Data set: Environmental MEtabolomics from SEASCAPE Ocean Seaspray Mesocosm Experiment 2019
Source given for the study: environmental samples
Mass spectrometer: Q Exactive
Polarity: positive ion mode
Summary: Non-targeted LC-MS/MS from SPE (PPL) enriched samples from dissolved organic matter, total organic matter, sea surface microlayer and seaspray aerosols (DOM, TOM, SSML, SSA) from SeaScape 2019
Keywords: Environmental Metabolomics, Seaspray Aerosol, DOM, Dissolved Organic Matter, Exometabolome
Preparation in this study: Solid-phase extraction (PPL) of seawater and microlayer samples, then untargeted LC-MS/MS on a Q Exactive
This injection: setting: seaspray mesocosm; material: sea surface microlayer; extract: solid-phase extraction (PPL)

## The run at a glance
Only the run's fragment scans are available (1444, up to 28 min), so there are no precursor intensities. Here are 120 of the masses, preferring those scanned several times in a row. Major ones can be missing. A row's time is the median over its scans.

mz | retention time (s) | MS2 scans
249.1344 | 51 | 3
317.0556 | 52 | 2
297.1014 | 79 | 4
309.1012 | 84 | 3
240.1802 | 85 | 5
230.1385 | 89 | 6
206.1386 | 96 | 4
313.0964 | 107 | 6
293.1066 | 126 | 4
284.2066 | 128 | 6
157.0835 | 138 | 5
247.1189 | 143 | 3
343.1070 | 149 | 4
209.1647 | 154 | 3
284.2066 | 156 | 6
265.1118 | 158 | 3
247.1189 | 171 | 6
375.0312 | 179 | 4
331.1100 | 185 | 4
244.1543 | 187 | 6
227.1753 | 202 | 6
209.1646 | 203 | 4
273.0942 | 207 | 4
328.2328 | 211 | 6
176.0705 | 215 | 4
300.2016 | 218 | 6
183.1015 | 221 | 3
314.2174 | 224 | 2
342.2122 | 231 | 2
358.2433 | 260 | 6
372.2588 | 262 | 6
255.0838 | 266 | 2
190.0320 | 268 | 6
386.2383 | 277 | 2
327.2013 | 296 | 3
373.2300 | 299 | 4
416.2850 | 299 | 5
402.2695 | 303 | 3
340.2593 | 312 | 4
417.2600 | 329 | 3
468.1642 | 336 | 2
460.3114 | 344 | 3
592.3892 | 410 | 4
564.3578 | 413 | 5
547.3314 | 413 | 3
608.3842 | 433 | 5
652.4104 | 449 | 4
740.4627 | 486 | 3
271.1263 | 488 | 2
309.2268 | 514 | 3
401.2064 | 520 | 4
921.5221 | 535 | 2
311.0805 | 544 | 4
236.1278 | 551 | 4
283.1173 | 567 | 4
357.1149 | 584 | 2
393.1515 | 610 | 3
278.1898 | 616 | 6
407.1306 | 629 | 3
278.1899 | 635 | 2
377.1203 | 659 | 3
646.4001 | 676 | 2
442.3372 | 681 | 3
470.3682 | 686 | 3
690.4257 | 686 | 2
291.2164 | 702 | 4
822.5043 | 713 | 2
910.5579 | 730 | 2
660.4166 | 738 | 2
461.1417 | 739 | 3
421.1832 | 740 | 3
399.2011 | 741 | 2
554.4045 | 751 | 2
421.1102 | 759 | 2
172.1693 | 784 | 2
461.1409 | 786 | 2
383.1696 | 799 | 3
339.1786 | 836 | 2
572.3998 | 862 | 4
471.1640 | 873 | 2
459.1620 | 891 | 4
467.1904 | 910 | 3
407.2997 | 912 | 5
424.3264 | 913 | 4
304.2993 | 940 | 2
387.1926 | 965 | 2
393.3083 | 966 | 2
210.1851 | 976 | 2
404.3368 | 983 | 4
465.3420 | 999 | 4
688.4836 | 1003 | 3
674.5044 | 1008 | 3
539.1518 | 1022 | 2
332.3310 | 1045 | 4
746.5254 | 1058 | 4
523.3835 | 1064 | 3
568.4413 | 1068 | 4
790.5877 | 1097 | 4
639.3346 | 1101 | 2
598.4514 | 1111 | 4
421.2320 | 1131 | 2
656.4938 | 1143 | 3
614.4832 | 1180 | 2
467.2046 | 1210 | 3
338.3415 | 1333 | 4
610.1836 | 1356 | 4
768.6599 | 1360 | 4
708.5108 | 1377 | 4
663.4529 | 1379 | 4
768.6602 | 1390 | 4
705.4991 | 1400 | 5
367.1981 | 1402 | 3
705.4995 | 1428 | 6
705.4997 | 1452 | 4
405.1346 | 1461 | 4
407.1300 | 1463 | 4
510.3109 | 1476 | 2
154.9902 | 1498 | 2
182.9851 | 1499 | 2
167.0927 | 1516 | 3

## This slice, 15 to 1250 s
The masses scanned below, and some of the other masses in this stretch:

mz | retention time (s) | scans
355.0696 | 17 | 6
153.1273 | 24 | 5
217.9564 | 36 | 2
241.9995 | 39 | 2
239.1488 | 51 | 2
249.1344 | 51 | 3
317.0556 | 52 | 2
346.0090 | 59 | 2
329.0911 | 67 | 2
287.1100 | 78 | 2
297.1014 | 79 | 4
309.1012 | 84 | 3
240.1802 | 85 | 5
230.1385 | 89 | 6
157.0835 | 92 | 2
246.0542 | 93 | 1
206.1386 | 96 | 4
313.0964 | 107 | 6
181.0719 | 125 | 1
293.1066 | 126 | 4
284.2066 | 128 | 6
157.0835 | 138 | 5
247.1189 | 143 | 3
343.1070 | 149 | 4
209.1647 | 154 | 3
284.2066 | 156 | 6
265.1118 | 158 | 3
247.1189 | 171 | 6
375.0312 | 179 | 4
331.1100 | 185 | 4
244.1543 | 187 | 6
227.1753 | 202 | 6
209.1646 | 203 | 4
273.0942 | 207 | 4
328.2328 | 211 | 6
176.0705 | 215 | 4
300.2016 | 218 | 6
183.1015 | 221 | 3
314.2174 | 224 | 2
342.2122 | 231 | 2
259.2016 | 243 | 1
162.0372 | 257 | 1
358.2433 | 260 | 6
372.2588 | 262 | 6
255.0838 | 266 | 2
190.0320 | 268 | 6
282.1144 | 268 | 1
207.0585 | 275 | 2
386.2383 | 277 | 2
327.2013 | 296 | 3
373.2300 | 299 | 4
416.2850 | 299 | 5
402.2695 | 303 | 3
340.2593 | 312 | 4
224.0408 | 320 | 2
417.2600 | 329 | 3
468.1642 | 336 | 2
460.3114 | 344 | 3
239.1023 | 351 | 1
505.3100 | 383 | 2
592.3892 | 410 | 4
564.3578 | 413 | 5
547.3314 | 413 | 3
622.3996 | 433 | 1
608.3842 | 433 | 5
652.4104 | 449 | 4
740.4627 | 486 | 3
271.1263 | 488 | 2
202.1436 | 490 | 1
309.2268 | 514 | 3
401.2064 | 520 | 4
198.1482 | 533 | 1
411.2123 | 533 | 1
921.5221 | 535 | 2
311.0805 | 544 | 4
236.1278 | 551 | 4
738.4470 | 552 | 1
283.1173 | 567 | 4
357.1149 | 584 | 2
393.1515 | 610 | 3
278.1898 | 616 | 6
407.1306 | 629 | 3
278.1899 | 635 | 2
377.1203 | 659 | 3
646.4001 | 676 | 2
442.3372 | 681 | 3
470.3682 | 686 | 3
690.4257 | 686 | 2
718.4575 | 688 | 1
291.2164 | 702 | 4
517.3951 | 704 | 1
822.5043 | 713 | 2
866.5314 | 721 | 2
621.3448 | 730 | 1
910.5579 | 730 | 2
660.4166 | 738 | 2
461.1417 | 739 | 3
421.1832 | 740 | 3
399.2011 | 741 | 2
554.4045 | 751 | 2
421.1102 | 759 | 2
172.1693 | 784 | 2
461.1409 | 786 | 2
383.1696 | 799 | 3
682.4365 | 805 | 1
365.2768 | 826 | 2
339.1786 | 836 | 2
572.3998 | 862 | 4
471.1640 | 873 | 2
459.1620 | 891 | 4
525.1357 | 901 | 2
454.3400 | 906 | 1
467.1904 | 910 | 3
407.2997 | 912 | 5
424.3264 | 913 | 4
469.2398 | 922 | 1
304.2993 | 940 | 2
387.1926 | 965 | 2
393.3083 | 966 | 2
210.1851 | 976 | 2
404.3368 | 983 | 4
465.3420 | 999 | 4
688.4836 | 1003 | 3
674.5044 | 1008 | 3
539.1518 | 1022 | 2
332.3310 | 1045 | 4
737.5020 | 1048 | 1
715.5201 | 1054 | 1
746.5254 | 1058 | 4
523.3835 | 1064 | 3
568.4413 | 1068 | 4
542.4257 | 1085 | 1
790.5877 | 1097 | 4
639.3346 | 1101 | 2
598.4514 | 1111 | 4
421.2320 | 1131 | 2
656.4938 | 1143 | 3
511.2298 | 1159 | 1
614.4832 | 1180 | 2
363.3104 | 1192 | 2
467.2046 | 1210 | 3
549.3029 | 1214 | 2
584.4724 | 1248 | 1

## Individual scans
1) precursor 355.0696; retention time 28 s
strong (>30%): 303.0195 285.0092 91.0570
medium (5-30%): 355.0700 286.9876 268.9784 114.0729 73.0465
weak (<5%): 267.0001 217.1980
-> Likely siloxane background ion.

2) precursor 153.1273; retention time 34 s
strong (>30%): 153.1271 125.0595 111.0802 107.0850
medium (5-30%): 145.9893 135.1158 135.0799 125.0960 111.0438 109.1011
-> Likely formula C10H16O ([M+H]+, ion C10H17O+).

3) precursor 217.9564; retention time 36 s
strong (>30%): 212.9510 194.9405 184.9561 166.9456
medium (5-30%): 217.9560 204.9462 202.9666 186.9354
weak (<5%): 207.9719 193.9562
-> Likely inorganic or metal-containing ion.

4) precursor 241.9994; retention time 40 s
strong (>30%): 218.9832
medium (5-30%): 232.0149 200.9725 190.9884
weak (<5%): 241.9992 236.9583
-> Likely inorganic or metal-containing ion.

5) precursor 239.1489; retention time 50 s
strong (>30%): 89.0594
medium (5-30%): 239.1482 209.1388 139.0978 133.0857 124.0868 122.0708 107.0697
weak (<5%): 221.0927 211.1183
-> Tentatively pentaethylene glycol, OCCOCCOCCOCCOCCO or a related isomer (C10H22O6, [M+H]+).
Ranked candidates for C10H22O6 [M+H]+: pentaethylene glycol, OCCOCCOCCOCCOCCO, p=0.43; not listed, p=0.57
Annotated peaks: 239.1482 = precursor; 209.1388 = C9H21O5+ loss of CH2O; 133.0857 = C6H13O3+ loss of C4H10O3; 107.0697 = C4H11O3+ loss of C6H12O3; 89.0594 = C4H9O2+ loss of C6H14O4

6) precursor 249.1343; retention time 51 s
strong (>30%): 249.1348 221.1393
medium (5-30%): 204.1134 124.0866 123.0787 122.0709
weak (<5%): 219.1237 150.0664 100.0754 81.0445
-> Likely formula C12H16N4O2 ([M+H]+, ion C12H17N4O2+).
Ranked candidates for C12H16N4O2 [M+H]+: CC(=CC=CO)N(C=O)Cc1cnc(C)nc1N (in silico), p=0.13; not listed, p=0.87
Annotated peaks: 249.1348 = precursor; 219.1237 = C11H15N4O+ loss of CH2O; 204.1134 = C11H14N3O+ loss of CH3NO; 150.0664 = C7H8N3O+ loss of C5H9NO; 124.0866 = C6H10N3+ loss of C6H7NO2; 123.0787 = C6H9N3+•; 122.0709 = C6H8N3+ loss of C6H9NO2; 100.0754 = C5H10NO+ loss of C7H7N3O; 81.0445 = C4H5N2+ loss of C8H12N2O2

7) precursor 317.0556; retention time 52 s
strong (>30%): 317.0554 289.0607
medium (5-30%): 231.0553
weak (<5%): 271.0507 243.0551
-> Mass differences fit CO to 289.0607, C3H2O3 to 231.0553. Ranked ion formulas (unconfirmed): C13H14N2NaO4S+ 0.09. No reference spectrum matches.

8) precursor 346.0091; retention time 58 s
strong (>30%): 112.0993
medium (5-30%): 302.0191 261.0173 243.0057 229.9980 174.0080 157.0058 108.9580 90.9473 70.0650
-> Likely iron adduct ion: FeC10H14N2O8+.

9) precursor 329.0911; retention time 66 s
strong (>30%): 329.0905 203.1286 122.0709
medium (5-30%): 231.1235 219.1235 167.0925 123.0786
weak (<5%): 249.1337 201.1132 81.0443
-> Ion formula probably C12H17N4O5S+.
Annotated peaks: 329.0905 = precursor; 249.1337 = C12H17N4O2+ loss of SO3; 231.1235 = C12H15N4O+ loss of H2O4S; 219.1235 = C11H15N4O+ loss of CH2O4S; 203.1286 = C11H15N4+ loss of CH2O5S; 167.0925 = C7H11N4O+ loss of C5H6O4S; 122.0709 = C6H8N3+; 81.0443 = C4H5N2+

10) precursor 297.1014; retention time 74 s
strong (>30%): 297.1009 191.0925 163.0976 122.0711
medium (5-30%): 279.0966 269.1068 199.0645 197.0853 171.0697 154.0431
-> Ion formula probably C12H17N4O3S+.
Annotated peaks: 297.1009 = precursor; 269.1068 = C11H17N4O2S+ loss of CO; 199.0645 = C7H11N4OS+ loss of C5H6O2; 197.0853 = C8H13N4S+ loss of C4H4O3; 191.0925 = C9H11N4O+ loss of C3H6O2S; 171.0697 = C6H11N4S+ loss of C6H6O3; 163.0976 = C8H11N4+ loss of C4H6O3S; 154.0431 = C6H8N3S+ loss of C6H9NO3; 122.0711 = C6H8N3+ loss of C6H9NO3S

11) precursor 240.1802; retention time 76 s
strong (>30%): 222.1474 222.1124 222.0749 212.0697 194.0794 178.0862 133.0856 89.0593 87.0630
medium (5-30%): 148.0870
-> Ion formula probably C10H26NO5+. This scan alone may not settle the call.

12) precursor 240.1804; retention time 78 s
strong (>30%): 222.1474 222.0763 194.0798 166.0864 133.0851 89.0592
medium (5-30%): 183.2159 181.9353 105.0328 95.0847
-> Ion formula probably C10H26NO5+. This scan alone may not settle the call.

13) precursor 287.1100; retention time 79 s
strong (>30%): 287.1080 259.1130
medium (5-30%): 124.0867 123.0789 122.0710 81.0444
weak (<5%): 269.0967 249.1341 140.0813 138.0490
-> Low-mass fragments fit 124.0867 C6H10N3+, 122.0710 C6H8N3+, 81.0444 C4H5N2+. Formula: undetermined. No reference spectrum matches.

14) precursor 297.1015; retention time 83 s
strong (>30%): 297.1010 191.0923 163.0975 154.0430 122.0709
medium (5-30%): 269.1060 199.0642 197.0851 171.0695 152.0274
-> Ion formula probably C12H17N4O3S+.
Annotated peaks: 297.1010 = precursor; 269.1060 = C11H17N4O2S+ loss of CO; 199.0642 = C7H11N4OS+ loss of C5H6O2; 197.0851 = C8H13N4S+ loss of C4H4O3; 191.0923 = C9H11N4O+ loss of C3H6O2S; 171.0695 = C6H11N4S+ loss of C6H6O3; 163.0975 = C8H11N4+ loss of C4H6O3S; 154.0430 = C6H8N3S+ loss of C6H9NO3; 152.0274 = C6H6N3S+ loss of C6H11NO3; 122.0709 = C6H8N3+ loss of C6H9NO3S

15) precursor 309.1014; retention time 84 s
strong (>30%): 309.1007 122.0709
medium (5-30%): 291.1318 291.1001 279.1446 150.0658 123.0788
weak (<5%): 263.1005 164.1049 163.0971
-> [M+H]+ of C13H16N4O3S; best candidate, uncertain: cycotiamine, CC(=C1CCOC(=O)S1)N(C=O)Cc1cnc(C)nc1N.
Ranked candidates for C13H16N4O3S [M+H]+: cycotiamine, CC(=C1CCOC(=O)S1)N(C=O)Cc1cnc(C)nc1N, p=0.53; not listed, p=0.47
Annotated peaks: 309.1007 = precursor; 163.0971 = C8H11N4+ loss of C5H6O3S; 150.0658 = C7H8N3O+ loss of C6H9NO2S; 123.0788 = C6H9N3+•; 122.0709 = C6H8N3+ loss of C7H9NO3S

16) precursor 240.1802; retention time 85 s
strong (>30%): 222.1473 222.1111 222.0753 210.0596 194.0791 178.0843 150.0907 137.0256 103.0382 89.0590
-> Ion formula probably C10H26NO5+. This scan alone may not settle the call.

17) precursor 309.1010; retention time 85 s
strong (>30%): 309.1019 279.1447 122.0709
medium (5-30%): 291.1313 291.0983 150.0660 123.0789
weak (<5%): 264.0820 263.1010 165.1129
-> [M+H]+ of C13H16N4O3S; best candidate, uncertain: cycotiamine, CC(=C1CCOC(=O)S1)N(C=O)Cc1cnc(C)nc1N.
Ranked candidates for C13H16N4O3S [M+H]+: cycotiamine, CC(=C1CCOC(=O)S1)N(C=O)Cc1cnc(C)nc1N, p=0.52; not listed, p=0.48
Annotated peaks: 309.1019 = precursor; 165.1129 = C8H13N4+ loss of C5H4O3S; 150.0660 = C7H8N3O+ loss of C6H9NO2S; 123.0789 = C6H9N3+•; 122.0709 = C6H8N3+ loss of C7H9NO3S

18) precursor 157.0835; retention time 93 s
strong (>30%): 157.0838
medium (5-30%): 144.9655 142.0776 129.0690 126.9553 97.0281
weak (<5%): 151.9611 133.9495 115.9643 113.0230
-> Low-mass fragments fit 97.0281 C5H5O2+. Formula: undetermined. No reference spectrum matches.

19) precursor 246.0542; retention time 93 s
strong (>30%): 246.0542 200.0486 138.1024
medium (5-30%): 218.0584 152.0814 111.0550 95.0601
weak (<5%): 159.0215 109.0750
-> Level 4: C8H11N3O4S | [M+H]+.
Annotated peaks: 246.0542 = precursor; 218.0584 = C7H12N3O3S+ loss of CO; 200.0486 = C7H10N3O2S+ loss of CH2O2; 159.0215 = C5H7N2O2S+ loss of C3H5NO2; 152.0814 = C7H10N3O+ loss of CH2O3S; 138.1024 = C7H12N3+ loss of CO4S; 111.0550 = C5H7N2O+ loss of C3H5NO3S; 109.0750 = C6H9N2+ loss of C2H3NO4S; 95.0601 = C5H7N2+ loss of C3H5NO4S

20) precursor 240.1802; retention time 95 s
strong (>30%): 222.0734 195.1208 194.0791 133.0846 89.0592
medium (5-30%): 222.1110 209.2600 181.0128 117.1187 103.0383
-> The ion is C10H26NO5+. This scan alone may not settle the call.

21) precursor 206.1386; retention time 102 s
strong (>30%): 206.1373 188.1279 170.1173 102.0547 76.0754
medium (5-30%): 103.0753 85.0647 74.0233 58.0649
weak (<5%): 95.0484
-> [M+H]+ of Dexpanthenol (C9H19NO4); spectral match. CC(C)(CO)C(O)C(=O)NCCCO.
Annotated peaks: 206.1373 = precursor; 188.1279 = C9H18NO3+ loss of H2O; 170.1173 = C9H16NO2+ loss of 2 H2O; 103.0753 = C5H11O2+ (*C(O)C(C)(C)CO); 102.0547 = C4H8NO2+ (*C(=O)NCCCO); 95.0484 = C6H7O+; 85.0647 = C5H9O+ loss of C4H11NO3; 76.0754 = C3H10NO+ loss of C6H10O3; 74.0233 = C2H4NO2+ loss of C7H16O2; 58.0649 = C3H8N+ loss of C6H12O4

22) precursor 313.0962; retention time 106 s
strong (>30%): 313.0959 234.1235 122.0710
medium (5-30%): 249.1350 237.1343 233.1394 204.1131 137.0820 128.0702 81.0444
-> Formula C12H16N4O4S ([M+H]+), rings plus double bonds: 7. No structure assigned.
Annotated peaks: 313.0959 = precursor; 237.1343 = C11H17N4O2+ loss of CO2S; 234.1235 = C12H16N3O2+ loss of HNO2S; 233.1394 = C12H17N4O+ loss of SO3; 204.1131 = C11H14N3O+ loss of CH3NO3S; 137.0820 = C6H9N4+ loss of C6H8O4S; 128.0702 = C6H10NO2+ loss of C6H7N3O2S; 122.0710 = C6H8N3+ loss of C6H9NO4S; 81.0444 = C4H5N2+

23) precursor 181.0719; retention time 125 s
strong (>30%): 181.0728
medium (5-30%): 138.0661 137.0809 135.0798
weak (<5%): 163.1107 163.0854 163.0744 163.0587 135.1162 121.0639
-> Tentatively Theobromine, Cn1cnc2c1c(=O)[nH]c(=O)n2C or a related isomer (C7H8N4O2, [M+H]+).

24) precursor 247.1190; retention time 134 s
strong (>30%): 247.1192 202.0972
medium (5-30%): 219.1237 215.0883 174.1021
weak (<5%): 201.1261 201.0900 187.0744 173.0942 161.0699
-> Likely formula C12H14N4O2 ([M+H]+, ion C12H15N4O2+).
Annotated peaks: 247.1192 = precursor; 219.1237 = C11H15N4O+ loss of CO; 202.0972 = C11H12N3O+ loss of CH3NO; 174.1021 = C10H12N3+ loss of C2H3NO2; 161.0699 = C9H9N2O+ loss of C3H6N2O

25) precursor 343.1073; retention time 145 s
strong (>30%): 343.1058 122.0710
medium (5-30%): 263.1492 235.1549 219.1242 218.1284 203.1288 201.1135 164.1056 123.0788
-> Mass differences fit SO3 to 263.1492. Low-mass fragments fit 122.0710 C6H8N3+. Formula: undetermined. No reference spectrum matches.

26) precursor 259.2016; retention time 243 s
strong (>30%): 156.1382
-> Ion formula probably C13H27N2O3+.
Annotated peaks: 156.1382 = C9H18NO+ loss of C4H9NO2

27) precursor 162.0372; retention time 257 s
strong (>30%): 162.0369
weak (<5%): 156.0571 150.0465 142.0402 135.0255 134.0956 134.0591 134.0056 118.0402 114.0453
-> Ion formula probably C9H8NS+. May be an in-source fragment.

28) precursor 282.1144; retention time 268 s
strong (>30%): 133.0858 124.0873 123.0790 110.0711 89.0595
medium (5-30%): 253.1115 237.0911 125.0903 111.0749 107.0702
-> Low-mass fragments fit 107.0702 C4H11O3+, 89.0595 C4H9O2+. Formula: undetermined. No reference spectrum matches.

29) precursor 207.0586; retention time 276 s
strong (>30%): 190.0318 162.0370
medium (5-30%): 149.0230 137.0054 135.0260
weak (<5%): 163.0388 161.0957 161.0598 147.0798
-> The ion is C10H11N2OS+.
Annotated peaks: 190.0318 = C10H8NOS+ loss of NH3; 162.0370 = C9H8NS+ loss of CH3NO; 137.0054 = C7H5OS+ loss of C3H6N2; 135.0260 = C8H7S+ loss of C2H4N2O

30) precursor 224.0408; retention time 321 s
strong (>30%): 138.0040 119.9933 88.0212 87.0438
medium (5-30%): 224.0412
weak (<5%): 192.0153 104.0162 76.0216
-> Likely formula C7H13NO3S2 ([M+H]+, ion C7H14NO3S2+).
Annotated peaks: 224.0412 = precursor; 138.0040 = C3H8NOS2+ loss of C4H6O2; 119.9933 = C3H6NS2+ loss of C4H8O3; 88.0212 = C3H6NS+ loss of C4H8O3S; 87.0438 = C4H7O2+ loss of C3H7NOS2

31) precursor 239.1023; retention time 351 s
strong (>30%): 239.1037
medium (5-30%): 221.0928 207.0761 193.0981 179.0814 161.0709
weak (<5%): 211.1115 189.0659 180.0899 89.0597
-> Mass differences fit CH4O to 207.0761, C2H4O2 to 179.0814. Ranked ion formulas (unconfirmed): C11H15N2O4+ 0.90. Top candidate: [M+H]+ of C11H14N2O4. If C11H15N2O4+: fragment formulas: 207.0761 C10H11N2O3+, 189.0659 C10H9N2O2+, 179.0814 C9H11N2O2+, 161.0709 C9H9N2O+, 89.0597 C4H9O2+. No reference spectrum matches.

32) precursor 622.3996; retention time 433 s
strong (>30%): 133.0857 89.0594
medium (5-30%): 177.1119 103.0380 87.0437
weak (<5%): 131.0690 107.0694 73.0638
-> Likely formula C27H56O14 ([M+NH4]+, ion C27H60NO14+).
Annotated peaks: 177.1119 = C8H17O4+; 133.0857 = C6H13O3+; 103.0380 = C4H7O3+; 89.0594 = C4H9O2+; 87.0437 = C4H7O2+

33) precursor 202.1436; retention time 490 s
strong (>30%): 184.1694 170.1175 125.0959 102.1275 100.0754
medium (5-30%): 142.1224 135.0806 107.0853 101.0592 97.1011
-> Likely formula C10H19NO3 ([M+H]+, ion C10H20NO3+).
Annotated peaks: 170.1175 = C9H16NO2+ loss of CH4O; 142.1224 = C8H16NO+ loss of C2H4O2; 135.0806 = C9H11O+; 125.0959 = C8H13O+ loss of C2H7NO2; 107.0853 = C8H11+; 102.1275 = C6H16N+ loss of C4H4O3; 101.0592 = C5H9O2+ loss of C5H11NO; 100.0754 = C5H10NO+ loss of C5H10O2; 97.1011 = C7H13+ loss of C3H7NO3

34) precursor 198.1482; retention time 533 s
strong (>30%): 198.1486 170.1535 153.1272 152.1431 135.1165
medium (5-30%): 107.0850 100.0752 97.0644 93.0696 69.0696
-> The ion is C11H20NO2+.
Ranked candidates for C11H19NO2 [M+H]+: azacyclododecane-2,12-dione, O=C1CCCCCCCCCC(=O)N1, p=0.11; not listed, p=0.89
Annotated peaks: 198.1486 = precursor; 170.1535 = C10H20NO+ loss of CO; 153.1272 = C10H17O+ loss of CH3NO; 152.1431 = C10H18N+ loss of CH2O2; 135.1165 = C10H15+ loss of CH5NO2; 107.0850 = C8H11+ loss of C3H9NO2; 100.0752 = C5H10NO+ loss of C6H10O; 97.0644 = C6H9O+ loss of C5H11NO; 93.0696 = C7H9+ loss of C4H11NO2; 69.0696 = C5H9+ loss of C6H11NO2

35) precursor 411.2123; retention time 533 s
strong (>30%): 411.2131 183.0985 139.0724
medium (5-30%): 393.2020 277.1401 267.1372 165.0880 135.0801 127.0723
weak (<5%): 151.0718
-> Likely formula C21H26N6O3 ([M+H]+, ion C21H27N6O3+). Class: Benzene and substituted derivatives.
Ranked candidates for C21H26N6O3 [M+H]+: CC(C)(c1ccc(O)cc1)c1ccc(OCC(O)CNc2nc(N)nc(N)n2)cc1 (in silico), p=0.21; not listed, p=0.79
Annotated peaks: 411.2131 = precursor; 393.2020 = C21H25N6O2+ loss of H2O; 277.1401 = C12H17N6O2+ loss of C9H10O; 183.0985 = C6H11N6O+; 165.0880 = C6H9N6+; 135.0801 = C9H11O+

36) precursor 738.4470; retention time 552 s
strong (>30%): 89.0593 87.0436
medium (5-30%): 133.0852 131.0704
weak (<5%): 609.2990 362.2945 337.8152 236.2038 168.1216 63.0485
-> Likely formula C32H64O17 ([M+NH4]+, ion C32H68NO17+). Class: Organooxygen compounds.
Ranked candidates for C32H64O17 [M+NH4]+: CC(=O)OCCOCCOCCOCCOCCOCCOCCOCCOCCOCCOCCOCCOCCOCCOCCO, p=0.44; not listed, p=0.56
Annotated peaks: 133.0852 = C6H13O3+; 131.0704 = C6H11O3+; 89.0593 = C4H9O2+; 87.0436 = C4H7O2+

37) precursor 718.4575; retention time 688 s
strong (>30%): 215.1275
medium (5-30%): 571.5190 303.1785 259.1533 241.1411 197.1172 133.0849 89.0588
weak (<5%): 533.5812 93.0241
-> Likely formula C33H64O15 ([M+NH4]+, ion C33H68NO15+).
Annotated peaks: 303.1785 = C15H27O6+; 259.1533 = C13H23O5+; 215.1275 = C11H19O4+; 197.1172 = C11H17O3+; 133.0849 = C6H13O3+; 89.0588 = C4H9O2+

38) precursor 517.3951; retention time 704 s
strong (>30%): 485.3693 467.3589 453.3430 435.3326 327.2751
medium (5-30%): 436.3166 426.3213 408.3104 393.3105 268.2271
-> Mass differences fit CH4O to 485.3693. Ranked ion formulas (unconfirmed): C26H53N4O6+ 0.89. Top candidate: [M+H]+ of C26H52N4O6. If C26H53N4O6+: assigned product ions: 485.3693 C25H49N4O5+, 467.3589 C25H47N4O4+, 453.3430 C24H45N4O4+, 436.3166 C24H42N3O4+, 435.3326 C24H43N4O3+, 426.3213 C24H44NO5+, 408.3104 C24H42NO4+, 393.3105 C23H41N2O3+, 327.2751 C17H35N4O2+, 268.2271 C16H30NO2+. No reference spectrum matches.

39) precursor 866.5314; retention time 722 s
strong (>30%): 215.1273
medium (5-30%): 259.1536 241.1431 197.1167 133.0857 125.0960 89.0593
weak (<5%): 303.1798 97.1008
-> Ion formula probably C39H80NO19+.
Ranked candidates for C39H76O19 [M+NH4]+: COC(=O)CCCCCCC(=O)OCCOCCOCCOCCOCCOCCOCCOCCOCCOCCOCCOCCOCCOCCOCCO (in silico), p=0.14; not listed, p=0.86
Annotated peaks: 303.1798 = C15H27O6+; 259.1536 = C13H23O5+; 241.1431 = C13H21O4+; 215.1273 = C11H19O4+; 197.1167 = C11H17O3+; 133.0857 = C6H13O3+; 125.0960 = C8H13O+; 89.0593 = C4H9O2+

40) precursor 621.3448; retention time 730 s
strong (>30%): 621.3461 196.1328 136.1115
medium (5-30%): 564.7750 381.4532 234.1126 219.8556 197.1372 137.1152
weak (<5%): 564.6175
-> Ion formula probably C28H54NaO13+. Another ion of the same compound would help confirm this.

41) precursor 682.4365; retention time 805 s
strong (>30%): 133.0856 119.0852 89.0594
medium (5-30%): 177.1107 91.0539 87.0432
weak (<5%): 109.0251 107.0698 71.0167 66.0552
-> Low-mass fragments fit 133.0856 C6H13O3+, 119.0852 C9H11+, 91.0539 C7H7+, 89.0594 C4H9O2+. Formula: undetermined. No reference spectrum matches.

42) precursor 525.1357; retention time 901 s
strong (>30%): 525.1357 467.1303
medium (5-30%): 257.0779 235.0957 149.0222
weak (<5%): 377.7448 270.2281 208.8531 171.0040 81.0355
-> Ion formula probably C25H26NaO11+.
Annotated peaks: 525.1357 = precursor; 467.1303 = C23H24NaO9+ loss of C2H2O2; 257.0779 = C13H14NaO4+; 235.0957 = C13H15O4+; 149.0222 = C8H5O3+

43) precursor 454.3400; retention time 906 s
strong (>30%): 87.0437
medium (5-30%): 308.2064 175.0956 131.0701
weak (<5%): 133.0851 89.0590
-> Low-mass fragments fit 131.0701 C6H11O3+, 87.0437 C4H7O2+. Formula: undetermined. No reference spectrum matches.

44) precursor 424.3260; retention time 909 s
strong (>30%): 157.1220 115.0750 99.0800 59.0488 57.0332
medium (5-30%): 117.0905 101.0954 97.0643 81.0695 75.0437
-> [M+NH4]+ of C21H42O7; best candidate, uncertain: C=CCOCC(C)OCC(C)OCC(C)OCC(C)OCC(C)OCC(C)O. Class: Organooxygen compounds.
Ranked candidates for C21H42O7 [M+NH4]+: C=CCOCC(C)OCC(C)OCC(C)OCC(C)OCC(C)OCC(C)O, p=0.62; C=CCOC(C)COC(C)COC(C)COC(C)COC(C)COC(C)CO (in silico), p=0.03; not listed, p=0.35
Annotated peaks: 157.1220 = C9H17O2+; 117.0905 = C6H13O2+; 115.0750 = C6H11O2+; 101.0954 = C6H13O+; 99.0800 = C6H11O+; 97.0643 = C6H9O+; 81.0695 = C6H9+; 75.0437 = C3H7O2+; 59.0488 = C3H7O+; 57.0332 = C3H5O+

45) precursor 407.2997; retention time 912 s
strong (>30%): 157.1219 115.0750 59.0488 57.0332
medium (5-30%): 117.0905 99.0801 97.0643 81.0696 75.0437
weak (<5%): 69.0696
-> Appears at about the same time as scan 44, and the two masses fit one molecule, C21H42O7, as [M+NH4]+ there and [M+H]+ here. [M+H]+ of C21H42O7; best candidate, uncertain: C=CCOCC(C)OCC(C)OCC(C)OCC(C)OCC(C)OCC(C)O. Class: Organooxygen compounds.
Ranked candidates for C21H42O7 [M+H]+: C=CCOCC(C)OCC(C)OCC(C)OCC(C)OCC(C)OCC(C)O, p=0.55; not listed, p=0.45
Annotated peaks: 157.1219 = C9H17O2+; 117.0905 = C6H13O2+; 115.0750 = C6H11O2+; 99.0801 = C6H11O+; 97.0643 = C6H9O+; 81.0696 = C6H9+; 75.0437 = C3H7O2+; 59.0488 = C3H7O+; 57.0332 = C3H5O+

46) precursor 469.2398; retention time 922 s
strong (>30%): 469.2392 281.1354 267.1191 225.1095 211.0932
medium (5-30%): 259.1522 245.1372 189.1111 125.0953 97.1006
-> Ion formula probably C22H38NaO9+.
Annotated peaks: 469.2392 = precursor; 281.1354 = C13H22NaO5+ loss of C9H16O4; 267.1191 = C12H20NaO5+; 245.1372 = C12H21O5+; 225.1095 = C10H18NaO4+; 211.0932 = C9H16NaO4+; 189.1111 = C9H17O4+; 125.0953 = C8H13O+; 97.1006 = C7H13+

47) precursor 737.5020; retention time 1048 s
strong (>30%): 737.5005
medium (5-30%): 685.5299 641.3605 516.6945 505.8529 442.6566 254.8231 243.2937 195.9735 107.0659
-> The ion is C36H74NaO13+. Another ion of the same compound would help confirm this.

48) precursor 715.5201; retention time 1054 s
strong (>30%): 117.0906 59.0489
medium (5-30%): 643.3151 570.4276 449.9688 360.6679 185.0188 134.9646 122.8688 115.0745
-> Ion formula probably C36H75O13+. Another ion of the same compound would help confirm this.
Annotated peaks: 117.0906 = C6H13O2+; 115.0745 = C6H11O2+; 59.0489 = C3H7O+

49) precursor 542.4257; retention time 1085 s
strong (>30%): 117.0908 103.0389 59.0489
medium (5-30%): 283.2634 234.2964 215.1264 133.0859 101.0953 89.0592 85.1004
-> Likely formula C27H56O9 ([M+NH4]+, ion C27H60NO9+). Class: Organooxygen compounds. This scan alone may not settle the call.
Ranked candidates for C27H56O9 [M+NH4]+: CCCOC(C)COC(C)COC(C)COC(C)COC(C)COC(C)COC(C)COC(C)CO, p=0.19; CC(O)COC(C)COC(C)COC(C)COC(C)COC(C)COC(C)COC(C)COC(C)C (in silico), p=0.14; not listed, p=0.67
Annotated peaks: 283.2634 = C18H35O2+; 215.1264 = C11H19O4+; 133.0859 = C6H13O3+; 117.0908 = C6H13O2+; 103.0389 = C4H7O3+; 101.0953 = C6H13O+; 89.0592 = C4H9O2+; 85.1004 = C6H13+; 59.0489 = C3H7O+

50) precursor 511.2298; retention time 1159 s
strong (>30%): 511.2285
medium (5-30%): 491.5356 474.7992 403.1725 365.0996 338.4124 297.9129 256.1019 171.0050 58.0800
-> Ion formula probably C27H36NaO8+.
Annotated peaks: 511.2285 = precursor; 403.1725 = C20H28NaO7+ loss of C7H8O; 365.0996 = C19H18NaO6+ loss of C8H18O2

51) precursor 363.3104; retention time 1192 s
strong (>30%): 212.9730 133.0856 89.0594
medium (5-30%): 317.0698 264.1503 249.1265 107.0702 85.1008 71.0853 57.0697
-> [M+H]+ of C20H42O5; probably 3,6,9,12-Tetraoxatetracosan-1-ol, CCCCCCCCCCCCOCCOCCOCCOCCO or a near isomer.
Ranked candidates for C20H42O5 [M+H]+: 3,6,9,12-Tetraoxatetracosan-1-ol, CCCCCCCCCCCCOCCOCCOCCOCCO, p=0.13; not listed, p=0.87
Annotated peaks: 107.0702 = C4H11O3+; 85.1008 = C6H13+; 71.0853 = C5H11+; 57.0697 = C4H9+

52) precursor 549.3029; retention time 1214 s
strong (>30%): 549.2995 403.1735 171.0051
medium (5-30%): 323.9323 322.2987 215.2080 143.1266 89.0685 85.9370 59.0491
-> Ion formula probably C28H46NaO9+. This scan alone may not settle the call.

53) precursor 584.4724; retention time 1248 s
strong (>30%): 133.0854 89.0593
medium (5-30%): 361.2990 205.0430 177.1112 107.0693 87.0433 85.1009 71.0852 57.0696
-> Tentatively CCCCCCCCCCCCCCOCCOCCOCCOCCOCCOCCOCCOCCO or a related isomer (C30H62O9, [M+NH4]+). Class: Organooxygen compounds.
Ranked candidates for C30H62O9 [M+NH4]+: CCCCCCCCCCCCCCOCCOCCOCCOCCOCCOCCOCCOCCO, p=0.44; not listed, p=0.56
Annotated peaks: 177.1112 = C8H17O4+; 133.0854 = C6H13O3+; 107.0693 = C4H11O3+; 89.0593 = C4H9O2+; 87.0433 = C4H7O2+; 85.1009 = C6H13+; 71.0852 = C5H11+; 57.0696 = C4H9+

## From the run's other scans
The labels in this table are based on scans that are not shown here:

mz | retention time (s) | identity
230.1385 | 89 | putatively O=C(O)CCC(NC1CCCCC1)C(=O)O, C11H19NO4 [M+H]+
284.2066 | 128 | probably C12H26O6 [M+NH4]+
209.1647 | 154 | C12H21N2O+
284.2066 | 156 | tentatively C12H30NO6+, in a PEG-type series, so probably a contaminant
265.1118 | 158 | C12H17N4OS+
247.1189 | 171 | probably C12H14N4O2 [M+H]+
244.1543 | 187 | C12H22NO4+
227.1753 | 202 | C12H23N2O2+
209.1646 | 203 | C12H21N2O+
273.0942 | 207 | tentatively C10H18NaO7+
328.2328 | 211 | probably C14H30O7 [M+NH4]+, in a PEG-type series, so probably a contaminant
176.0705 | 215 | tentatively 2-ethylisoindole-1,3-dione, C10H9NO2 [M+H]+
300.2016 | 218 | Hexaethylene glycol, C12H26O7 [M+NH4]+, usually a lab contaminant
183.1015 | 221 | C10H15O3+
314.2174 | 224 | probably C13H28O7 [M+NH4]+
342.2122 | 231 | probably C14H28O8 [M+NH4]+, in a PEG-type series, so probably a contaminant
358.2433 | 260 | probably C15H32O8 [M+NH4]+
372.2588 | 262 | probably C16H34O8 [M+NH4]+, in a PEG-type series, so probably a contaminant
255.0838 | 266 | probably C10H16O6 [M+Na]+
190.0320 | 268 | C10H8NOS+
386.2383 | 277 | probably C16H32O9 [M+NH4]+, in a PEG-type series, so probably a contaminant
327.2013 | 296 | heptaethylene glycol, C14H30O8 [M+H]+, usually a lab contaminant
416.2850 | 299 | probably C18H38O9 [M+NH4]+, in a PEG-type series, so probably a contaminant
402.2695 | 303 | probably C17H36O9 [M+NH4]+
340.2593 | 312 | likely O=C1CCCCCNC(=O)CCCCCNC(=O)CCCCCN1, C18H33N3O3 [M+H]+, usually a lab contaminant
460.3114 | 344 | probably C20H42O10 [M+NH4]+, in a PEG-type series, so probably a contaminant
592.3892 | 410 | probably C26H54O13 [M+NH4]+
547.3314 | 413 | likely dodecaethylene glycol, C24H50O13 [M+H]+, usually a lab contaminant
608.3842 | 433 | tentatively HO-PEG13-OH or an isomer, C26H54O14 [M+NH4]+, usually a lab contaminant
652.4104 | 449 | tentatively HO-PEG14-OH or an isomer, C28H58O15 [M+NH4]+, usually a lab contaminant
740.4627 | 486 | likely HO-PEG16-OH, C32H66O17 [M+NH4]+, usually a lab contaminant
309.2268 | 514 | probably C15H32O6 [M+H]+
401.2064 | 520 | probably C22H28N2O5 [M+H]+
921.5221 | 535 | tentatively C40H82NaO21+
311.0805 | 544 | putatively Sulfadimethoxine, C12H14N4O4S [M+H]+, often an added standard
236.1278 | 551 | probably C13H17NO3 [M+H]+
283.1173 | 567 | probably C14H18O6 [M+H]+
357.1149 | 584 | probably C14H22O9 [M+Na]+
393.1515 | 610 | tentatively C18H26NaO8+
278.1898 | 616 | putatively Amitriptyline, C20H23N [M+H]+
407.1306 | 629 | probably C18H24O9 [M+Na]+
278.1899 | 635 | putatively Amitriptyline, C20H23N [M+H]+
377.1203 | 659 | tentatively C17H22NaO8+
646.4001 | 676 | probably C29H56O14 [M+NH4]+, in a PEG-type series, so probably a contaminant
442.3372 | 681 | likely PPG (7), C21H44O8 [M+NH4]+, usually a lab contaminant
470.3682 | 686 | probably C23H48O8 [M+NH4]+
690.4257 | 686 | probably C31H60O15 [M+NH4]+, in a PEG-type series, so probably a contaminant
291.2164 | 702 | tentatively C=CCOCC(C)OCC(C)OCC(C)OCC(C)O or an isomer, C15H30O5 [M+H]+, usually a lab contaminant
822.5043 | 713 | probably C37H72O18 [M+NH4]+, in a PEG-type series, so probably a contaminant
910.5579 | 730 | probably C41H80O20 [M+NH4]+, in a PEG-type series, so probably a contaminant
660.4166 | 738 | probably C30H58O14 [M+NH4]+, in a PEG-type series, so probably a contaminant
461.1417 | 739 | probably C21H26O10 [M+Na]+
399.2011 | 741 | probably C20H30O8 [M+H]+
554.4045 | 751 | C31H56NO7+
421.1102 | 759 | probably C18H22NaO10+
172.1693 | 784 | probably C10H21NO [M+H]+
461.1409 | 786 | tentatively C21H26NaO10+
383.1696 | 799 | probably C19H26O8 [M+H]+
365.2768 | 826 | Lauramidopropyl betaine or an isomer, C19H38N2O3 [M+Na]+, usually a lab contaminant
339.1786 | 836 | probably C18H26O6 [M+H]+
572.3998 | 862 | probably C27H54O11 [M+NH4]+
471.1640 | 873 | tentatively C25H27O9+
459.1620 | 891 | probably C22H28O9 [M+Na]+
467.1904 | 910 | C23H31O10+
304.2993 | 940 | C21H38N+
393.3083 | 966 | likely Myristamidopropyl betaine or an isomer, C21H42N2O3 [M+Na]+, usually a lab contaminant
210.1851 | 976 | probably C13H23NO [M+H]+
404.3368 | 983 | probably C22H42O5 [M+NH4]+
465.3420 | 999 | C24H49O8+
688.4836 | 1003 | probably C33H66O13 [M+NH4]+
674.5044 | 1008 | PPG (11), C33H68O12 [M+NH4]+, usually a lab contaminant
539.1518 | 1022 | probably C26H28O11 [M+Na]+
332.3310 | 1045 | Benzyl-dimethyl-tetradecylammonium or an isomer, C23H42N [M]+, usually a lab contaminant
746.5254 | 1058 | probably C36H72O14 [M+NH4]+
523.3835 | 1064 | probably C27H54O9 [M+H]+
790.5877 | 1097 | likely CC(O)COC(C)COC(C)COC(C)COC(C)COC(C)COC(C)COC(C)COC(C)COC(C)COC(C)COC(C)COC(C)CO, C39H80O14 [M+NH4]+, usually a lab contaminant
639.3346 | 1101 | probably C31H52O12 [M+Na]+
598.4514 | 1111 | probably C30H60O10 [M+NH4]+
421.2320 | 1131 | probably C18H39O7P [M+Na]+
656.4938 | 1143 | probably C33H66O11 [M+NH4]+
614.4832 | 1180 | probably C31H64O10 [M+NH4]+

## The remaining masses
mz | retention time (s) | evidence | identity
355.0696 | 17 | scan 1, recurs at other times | probably a siloxane background ion (perhaps background, or a peak's tail)
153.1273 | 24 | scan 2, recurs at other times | probably C10H16O [M+H]+ (perhaps background, or a peak's tail)
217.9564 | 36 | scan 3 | probably an inorganic or metal-containing ion
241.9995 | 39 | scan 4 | probably an inorganic or metal-containing ion
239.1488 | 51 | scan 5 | tentatively pentaethylene glycol or an isomer, C10H22O6 [M+H]+, usually a lab contaminant
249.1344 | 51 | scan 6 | probably C12H16N4O2 [M+H]+
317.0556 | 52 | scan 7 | not assigned
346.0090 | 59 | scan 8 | probably an iron adduct ion
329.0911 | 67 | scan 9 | tentatively C12H17N4O5S+
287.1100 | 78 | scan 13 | not assigned
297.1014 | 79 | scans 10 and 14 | tentatively C12H17N4O3S+
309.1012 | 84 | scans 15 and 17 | tentatively cycotiamine, C13H16N4O3S [M+H]+
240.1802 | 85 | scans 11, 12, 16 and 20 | tentatively C10H26NO5+
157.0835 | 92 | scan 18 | not assigned
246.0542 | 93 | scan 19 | probably C8H11N3O4S [M+H]+
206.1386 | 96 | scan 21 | putatively Dexpanthenol, C9H19NO4 [M+H]+
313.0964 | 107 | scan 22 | probably C12H16N4O4S [M+H]+
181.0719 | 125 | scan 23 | tentatively Theobromine or an isomer, C7H8N4O2 [M+H]+
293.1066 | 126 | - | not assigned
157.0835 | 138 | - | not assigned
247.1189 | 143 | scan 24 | probably C12H14N4O2 [M+H]+
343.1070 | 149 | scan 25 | not assigned
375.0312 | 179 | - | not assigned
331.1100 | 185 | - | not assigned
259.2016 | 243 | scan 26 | tentatively C13H27N2O3+
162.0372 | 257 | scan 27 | tentatively C9H8NS+
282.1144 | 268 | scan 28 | not assigned
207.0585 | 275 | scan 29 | C10H11N2OS+
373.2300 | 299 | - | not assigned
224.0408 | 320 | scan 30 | probably C7H13NO3S2 [M+H]+
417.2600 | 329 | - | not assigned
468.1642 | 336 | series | probably an ethoxylated polymer, one of a series with steps of C2H4O
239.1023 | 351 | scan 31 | not assigned
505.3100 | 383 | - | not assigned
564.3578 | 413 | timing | probably [M+NH4]+ of the molecule that gives 547.3314 (likely dodecaethylene glycol), usually a lab contaminant
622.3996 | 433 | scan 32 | probably C27H56O14 [M+NH4]+
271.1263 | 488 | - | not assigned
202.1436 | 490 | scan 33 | probably C10H19NO3 [M+H]+
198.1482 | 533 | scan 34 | C11H20NO2+
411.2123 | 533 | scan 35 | probably C21H26N6O3 [M+H]+
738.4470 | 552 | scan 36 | probably C32H64O17 [M+NH4]+, in a PEG-type series, so probably a contaminant
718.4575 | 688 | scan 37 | probably C33H64O15 [M+NH4]+
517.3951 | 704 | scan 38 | not assigned
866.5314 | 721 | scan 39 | tentatively C39H80NO19+, in a PEG-type series, so probably a contaminant
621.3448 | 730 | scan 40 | tentatively C28H54NaO13+
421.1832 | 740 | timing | probably [M+Na]+ of the molecule that gives 399.2011 (C20H30O8)
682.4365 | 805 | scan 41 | not assigned
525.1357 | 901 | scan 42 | tentatively C25H26NaO11+
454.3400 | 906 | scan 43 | not assigned
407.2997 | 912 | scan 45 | tentatively C=CCOCC(C)OCC(C)OCC(C)OCC(C)OCC(C)OCC(C)O, C21H42O7 [M+H]+, usually a lab contaminant
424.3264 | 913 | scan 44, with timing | probably [M+NH4]+ of the molecule that gives 407.2997 (tentatively C=CCOCC(C)OCC(C)OCC(C)OCC(C)OCC(C)OCC(C)O), usually a lab contaminant
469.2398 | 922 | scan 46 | tentatively C22H38NaO9+
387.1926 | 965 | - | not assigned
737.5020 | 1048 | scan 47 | probably C36H74NaO13+
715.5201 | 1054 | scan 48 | tentatively C36H75O13+
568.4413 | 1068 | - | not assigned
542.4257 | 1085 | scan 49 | probably C27H56O9 [M+NH4]+
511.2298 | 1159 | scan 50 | tentatively C27H36NaO8+
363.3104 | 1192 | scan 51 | likely 3,6,9,12-Tetraoxatetracosan-1-ol or an isomer, C20H42O5 [M+H]+, usually a lab contaminant
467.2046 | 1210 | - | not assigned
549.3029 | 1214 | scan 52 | tentatively C28H46NaO9+
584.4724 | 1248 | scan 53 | tentatively CCCCCCCCCCCCCCOCCOCCOCCOCCOCCOCCOCCOCCO or an isomer, C30H62O9 [M+NH4]+, usually a lab contaminant

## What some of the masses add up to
- At 413 s, 2 masses probably come from one molecule, likely dodecaethylene glycol (C24H50O13), usually a lab contaminant: 547.3314 [M+H]+ and 564.3578 [M+NH4]+.
- At 741 s, 2 masses probably come from one molecule, C20H30O8: 399.2011 [M+H]+ and 421.1832 [M+Na]+.
- At 912 s, 2 masses probably come from one molecule, tentatively C=CCOCC(C)OCC(C)OCC(C)OCC(C)OCC(C)OCC(C)O (C21H42O7), usually a lab contaminant: 407.2997 [M+H]+ and 424.3264 [M+NH4]+.